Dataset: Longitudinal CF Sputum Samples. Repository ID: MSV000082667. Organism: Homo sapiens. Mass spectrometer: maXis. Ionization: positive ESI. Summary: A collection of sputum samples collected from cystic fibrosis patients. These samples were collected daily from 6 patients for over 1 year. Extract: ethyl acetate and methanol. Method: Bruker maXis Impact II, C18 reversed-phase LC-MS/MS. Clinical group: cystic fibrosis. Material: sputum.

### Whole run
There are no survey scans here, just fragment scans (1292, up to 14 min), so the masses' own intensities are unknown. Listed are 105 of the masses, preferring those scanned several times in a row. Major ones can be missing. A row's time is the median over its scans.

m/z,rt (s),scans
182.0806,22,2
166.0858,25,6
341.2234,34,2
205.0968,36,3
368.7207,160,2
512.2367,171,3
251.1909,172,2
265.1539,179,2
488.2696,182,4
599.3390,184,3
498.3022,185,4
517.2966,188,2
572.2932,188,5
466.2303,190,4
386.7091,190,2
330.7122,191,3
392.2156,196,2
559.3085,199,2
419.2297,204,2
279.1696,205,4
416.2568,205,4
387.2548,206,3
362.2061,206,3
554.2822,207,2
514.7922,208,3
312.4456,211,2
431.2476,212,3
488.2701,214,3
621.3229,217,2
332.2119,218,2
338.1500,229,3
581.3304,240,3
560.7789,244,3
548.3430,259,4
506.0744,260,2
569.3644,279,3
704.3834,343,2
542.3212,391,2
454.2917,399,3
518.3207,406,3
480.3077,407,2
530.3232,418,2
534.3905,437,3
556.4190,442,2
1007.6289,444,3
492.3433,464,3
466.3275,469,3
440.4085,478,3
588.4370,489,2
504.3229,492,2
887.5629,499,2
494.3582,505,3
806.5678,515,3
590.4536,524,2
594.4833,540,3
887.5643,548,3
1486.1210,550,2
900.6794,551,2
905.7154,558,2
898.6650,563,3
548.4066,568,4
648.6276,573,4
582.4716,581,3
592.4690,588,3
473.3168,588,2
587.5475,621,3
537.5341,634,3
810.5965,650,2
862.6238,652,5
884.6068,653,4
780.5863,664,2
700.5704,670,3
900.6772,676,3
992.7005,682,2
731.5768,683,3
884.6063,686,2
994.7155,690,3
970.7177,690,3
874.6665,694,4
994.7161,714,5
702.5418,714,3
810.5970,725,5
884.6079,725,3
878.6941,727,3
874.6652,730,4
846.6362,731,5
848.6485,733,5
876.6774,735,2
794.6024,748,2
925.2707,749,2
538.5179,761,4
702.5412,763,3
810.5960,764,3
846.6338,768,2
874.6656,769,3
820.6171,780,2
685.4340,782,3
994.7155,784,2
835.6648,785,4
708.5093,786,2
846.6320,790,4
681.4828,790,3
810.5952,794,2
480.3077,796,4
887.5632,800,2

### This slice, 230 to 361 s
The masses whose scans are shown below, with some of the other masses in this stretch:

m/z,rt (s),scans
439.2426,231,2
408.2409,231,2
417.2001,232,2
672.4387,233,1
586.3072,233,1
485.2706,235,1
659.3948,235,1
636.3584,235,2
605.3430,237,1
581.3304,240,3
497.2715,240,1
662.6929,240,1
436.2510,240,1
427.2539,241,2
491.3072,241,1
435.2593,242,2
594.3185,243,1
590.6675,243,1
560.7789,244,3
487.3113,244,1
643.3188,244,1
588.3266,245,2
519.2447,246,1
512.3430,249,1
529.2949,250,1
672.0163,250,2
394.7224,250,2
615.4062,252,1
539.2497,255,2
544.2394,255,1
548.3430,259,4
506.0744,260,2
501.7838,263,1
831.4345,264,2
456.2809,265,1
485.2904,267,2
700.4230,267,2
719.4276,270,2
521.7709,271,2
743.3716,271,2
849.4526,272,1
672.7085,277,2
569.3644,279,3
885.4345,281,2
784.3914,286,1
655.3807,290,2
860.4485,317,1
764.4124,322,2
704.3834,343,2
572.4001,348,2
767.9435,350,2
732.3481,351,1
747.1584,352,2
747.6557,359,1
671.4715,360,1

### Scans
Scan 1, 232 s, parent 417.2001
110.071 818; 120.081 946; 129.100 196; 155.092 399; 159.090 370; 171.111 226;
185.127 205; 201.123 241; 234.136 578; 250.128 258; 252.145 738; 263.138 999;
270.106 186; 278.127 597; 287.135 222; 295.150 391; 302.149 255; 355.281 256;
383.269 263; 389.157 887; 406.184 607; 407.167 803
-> Small ions: 155.092 C6H11N4O+, 120.081 C8H10N+.

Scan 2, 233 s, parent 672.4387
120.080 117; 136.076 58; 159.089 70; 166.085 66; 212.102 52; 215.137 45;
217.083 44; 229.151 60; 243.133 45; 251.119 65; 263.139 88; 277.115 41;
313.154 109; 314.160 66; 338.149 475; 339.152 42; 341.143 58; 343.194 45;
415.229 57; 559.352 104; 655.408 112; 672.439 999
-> Small ions: 136.076 C8H10NO+, 120.080 C8H10N+.

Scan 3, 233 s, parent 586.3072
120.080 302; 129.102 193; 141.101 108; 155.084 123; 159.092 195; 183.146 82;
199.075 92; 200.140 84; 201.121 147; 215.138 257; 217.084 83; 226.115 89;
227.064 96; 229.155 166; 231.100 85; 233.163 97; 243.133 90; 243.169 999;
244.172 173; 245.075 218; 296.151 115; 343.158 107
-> Ion formula probably C26H44N5O10+. Confidence 0.67.
Assigned peaks:
- 120.080 C8H10N+
- 129.102 C6H13N2O+
- 141.101 C7H13N2O+
- 159.092 C10H11N2+
- 199.075 C13H11O2+
- 200.140 C9H18N3O2+
- 215.138 C10H19N2O3+
- 243.133 C11H19N2O4+
- 243.169 C12H23N2O3+
- 245.075 C7H11N5O5+•
- 296.151 C16H18N5O+

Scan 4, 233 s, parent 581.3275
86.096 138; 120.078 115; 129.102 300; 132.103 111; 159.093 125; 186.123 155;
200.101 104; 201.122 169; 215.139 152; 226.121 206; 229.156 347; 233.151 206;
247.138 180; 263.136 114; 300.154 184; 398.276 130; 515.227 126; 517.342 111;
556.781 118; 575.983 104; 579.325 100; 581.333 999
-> Small ions: 129.102 C6H13N2O+, 86.096 C5H12N+.

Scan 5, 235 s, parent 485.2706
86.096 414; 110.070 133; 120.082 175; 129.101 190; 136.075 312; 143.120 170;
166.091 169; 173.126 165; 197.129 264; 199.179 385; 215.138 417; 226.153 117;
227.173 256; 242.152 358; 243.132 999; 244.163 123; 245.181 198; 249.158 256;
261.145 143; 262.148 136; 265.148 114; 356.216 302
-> Ion formula probably C21H37N6O7+. This spectrum alone may not be enough to confirm it. Confidence 0.58.
Assigned peaks:
- 86.096 C5H12N+
- 110.070 C5H8N3+
- 136.075 C8H10NO+
- 197.129 C10H17N2O2+
- 199.179 C11H23N2O+
- 215.138 C10H19N2O3+
- 226.153 C9H18N6O+•
- 243.132 C11H19N2O4+
- 249.158 C14H21N2O2+
- 356.216 C17H30N3O5+

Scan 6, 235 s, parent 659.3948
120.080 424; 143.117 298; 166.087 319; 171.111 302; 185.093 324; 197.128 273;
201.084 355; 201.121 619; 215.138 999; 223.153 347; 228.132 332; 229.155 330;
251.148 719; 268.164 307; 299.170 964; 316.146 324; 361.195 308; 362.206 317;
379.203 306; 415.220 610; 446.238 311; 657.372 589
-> Small ions: 166.087 C9H12NO2+, 120.080 C8H10N+.

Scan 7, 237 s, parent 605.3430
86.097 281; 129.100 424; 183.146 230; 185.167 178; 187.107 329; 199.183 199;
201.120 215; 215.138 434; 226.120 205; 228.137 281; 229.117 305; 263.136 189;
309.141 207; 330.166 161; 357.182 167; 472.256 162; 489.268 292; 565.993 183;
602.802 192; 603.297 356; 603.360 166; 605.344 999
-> No annotation.

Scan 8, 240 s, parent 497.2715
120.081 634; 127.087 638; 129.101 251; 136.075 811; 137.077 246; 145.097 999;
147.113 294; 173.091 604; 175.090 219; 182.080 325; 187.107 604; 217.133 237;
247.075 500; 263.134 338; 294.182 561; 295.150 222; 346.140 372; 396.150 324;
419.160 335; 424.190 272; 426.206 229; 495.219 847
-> Small ions: 173.091 C7H13N2O3+, 147.113 C6H15N2O2+, 145.097 C6H13N2O2+, 127.087 C6H11N2O+, 120.081 C8H10N+.

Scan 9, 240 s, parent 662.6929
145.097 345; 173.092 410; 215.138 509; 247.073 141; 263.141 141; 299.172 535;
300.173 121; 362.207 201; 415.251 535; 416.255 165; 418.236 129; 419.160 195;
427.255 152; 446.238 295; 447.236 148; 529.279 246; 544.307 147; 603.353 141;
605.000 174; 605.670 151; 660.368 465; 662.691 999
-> Small ions: 173.092 C7H13N2O3+, 145.097 C6H13N2O2+.

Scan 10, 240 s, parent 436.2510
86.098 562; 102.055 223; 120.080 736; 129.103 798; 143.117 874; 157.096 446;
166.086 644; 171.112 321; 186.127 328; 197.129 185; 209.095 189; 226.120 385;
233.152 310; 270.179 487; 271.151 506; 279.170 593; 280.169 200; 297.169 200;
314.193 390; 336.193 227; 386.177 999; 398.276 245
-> Small ions: 166.086 C9H12NO2+, 129.103 C6H13N2O+, 120.080 C8H10N+.

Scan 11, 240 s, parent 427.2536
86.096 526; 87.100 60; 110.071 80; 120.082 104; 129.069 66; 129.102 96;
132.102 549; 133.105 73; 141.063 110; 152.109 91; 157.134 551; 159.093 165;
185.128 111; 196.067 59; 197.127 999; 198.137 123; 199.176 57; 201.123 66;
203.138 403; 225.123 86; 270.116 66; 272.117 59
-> Ion C20H35N4O6+, likely [M+H]+ of C20H34N4O6; structure open. Confidence 0.92. Likely class: Polypeptides.
Assigned peaks:
- 86.096 C5H12N+
- 110.071 C5H8N3+
- 129.069 C10H9+
- 129.102 C6H13N2O+
- 132.102 C6H14NO2+
- 157.134 C8H17N2O+
- 185.128 C9H17N2O2+
- 201.123 C9H17N2O3+
- 203.138 C9H19N2O3+
- 225.123 C11H17N2O3+

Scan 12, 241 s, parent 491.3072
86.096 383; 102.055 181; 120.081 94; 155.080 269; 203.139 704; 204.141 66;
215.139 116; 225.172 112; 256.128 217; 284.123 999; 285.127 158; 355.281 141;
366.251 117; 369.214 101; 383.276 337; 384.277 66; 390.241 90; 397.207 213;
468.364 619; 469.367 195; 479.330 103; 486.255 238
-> Small ions: 120.081 C8H10N+, 102.055 C4H8NO2+, 86.096 C5H12N+.

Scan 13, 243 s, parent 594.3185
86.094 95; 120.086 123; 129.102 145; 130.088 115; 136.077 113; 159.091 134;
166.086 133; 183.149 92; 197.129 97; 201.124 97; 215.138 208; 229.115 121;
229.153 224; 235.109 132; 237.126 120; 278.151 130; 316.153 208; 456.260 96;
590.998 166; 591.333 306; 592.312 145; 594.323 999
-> Small ions: 166.086 C9H12NO2+, 159.091 C10H11N2+.

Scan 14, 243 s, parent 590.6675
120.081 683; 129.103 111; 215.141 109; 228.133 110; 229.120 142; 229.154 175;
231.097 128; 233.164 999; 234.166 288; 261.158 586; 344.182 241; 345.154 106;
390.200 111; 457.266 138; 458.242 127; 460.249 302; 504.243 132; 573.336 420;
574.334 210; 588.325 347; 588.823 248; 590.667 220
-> Small ions: 129.103 C6H13N2O+.

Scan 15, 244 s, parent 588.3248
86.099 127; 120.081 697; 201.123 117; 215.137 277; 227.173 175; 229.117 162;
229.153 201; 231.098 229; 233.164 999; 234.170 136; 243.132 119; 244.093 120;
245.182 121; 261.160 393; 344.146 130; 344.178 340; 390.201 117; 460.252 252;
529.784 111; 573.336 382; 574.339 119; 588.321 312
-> Small ions: 120.081 C8H10N+.

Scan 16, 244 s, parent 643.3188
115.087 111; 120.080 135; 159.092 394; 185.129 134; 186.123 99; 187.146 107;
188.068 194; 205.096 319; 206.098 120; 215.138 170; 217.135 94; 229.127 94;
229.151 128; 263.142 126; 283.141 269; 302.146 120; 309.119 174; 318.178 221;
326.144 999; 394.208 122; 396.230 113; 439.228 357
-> Ion formula probably C30H43N8O8+. Confidence 0.51.
Assigned peaks:
- 115.087 C5H11N2O+
- 120.080 C8H10N+
- 186.123 C8H16N3O2+
- 188.068 C7H6N7+
- 205.096 C11H13N2O2+
- 215.138 C10H19N2O3+
- 263.142 C19H19O+
- 302.146 C11H20N5O5+
- 394.208 C18H28N5O5+
- 439.228 C19H31N6O6+

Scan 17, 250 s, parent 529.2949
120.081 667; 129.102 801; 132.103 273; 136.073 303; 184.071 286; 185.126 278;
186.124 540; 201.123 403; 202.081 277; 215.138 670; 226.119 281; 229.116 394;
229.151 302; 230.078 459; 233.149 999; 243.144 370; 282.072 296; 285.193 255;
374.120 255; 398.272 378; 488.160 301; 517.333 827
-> Small ions: 129.102 C6H13N2O+.

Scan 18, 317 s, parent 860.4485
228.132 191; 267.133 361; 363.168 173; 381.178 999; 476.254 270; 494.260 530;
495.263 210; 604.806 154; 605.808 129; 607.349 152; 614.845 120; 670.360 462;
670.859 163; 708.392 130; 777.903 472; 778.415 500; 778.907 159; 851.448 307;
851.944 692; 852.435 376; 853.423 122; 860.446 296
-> Unassigned.

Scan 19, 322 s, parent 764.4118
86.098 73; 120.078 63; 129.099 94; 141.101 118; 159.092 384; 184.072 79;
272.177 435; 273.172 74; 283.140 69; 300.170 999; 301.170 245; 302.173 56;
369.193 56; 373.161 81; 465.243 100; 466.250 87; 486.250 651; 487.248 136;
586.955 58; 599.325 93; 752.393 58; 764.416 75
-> Ion C43H54N7O6+, likely [M+H]+ of C43H53N7O6; structure open. Confidence 0.91. Likely class: Polypeptides.
Assigned peaks:
- 141.101 C7H13N2O+
- 272.177 C18H24O2+•
- 300.170 C17H22N3O2+
- 301.170 C21H21N2+
- 373.161 C17H21N6O4+
- 486.250 C28H32N5O3+
- 599.325 C40H43N2O3+
- 764.416 precursor

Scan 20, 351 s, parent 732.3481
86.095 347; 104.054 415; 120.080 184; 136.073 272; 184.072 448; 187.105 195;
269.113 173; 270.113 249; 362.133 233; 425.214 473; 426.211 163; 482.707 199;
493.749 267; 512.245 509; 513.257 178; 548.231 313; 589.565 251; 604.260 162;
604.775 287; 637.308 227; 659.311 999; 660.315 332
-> Best formula C39H44F3N7O4 as [M+H]+; not identified further.
Assigned peaks:
- 120.080 C8H10N+
- 187.105 C6H14F3N2O+
- 604.260 C32H33F3N7O2+
- 659.311 C36H41F2N6O4+ (loss of C3H4FN)

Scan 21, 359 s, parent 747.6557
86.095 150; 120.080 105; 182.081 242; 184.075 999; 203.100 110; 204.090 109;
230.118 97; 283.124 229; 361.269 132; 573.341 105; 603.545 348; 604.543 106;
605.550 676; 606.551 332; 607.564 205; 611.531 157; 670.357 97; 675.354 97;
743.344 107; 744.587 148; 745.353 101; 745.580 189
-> Small ions: 120.080 C8H10N+.

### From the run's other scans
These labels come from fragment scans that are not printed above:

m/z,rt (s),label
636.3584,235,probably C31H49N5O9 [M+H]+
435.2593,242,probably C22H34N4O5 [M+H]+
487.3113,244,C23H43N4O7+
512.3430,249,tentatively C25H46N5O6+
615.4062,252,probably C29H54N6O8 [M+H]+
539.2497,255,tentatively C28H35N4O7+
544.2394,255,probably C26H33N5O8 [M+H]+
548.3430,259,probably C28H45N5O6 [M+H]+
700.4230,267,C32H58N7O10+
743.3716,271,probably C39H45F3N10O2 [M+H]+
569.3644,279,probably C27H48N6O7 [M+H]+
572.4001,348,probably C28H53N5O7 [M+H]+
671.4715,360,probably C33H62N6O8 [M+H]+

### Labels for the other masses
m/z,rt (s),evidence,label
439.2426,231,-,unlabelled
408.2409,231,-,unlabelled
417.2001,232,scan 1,unlabelled
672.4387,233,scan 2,unlabelled
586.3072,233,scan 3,tentatively C26H44N5O10+
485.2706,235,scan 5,tentatively C21H37N6O7+
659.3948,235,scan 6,unlabelled
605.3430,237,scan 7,unlabelled
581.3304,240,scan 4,unlabelled
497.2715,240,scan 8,unlabelled
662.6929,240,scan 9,unlabelled
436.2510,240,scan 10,unlabelled
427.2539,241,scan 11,probably C20H34N4O6 [M+H]+
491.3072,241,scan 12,unlabelled
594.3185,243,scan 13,unlabelled
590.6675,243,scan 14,unlabelled
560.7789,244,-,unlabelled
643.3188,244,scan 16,tentatively C30H43N8O8+
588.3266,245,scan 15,unlabelled
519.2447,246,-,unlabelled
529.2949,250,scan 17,unlabelled
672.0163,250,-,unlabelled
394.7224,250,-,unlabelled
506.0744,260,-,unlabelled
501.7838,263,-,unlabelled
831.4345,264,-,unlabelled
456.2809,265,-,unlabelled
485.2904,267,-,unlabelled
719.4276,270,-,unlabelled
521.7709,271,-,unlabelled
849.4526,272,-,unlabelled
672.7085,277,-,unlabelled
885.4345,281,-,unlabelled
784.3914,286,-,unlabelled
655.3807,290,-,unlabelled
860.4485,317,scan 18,unlabelled
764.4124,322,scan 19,probably C43H53N7O6 [M+H]+
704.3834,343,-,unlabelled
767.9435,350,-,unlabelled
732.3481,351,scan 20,probably C39H44F3N7O4 [M+H]+
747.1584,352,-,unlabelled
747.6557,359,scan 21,unlabelled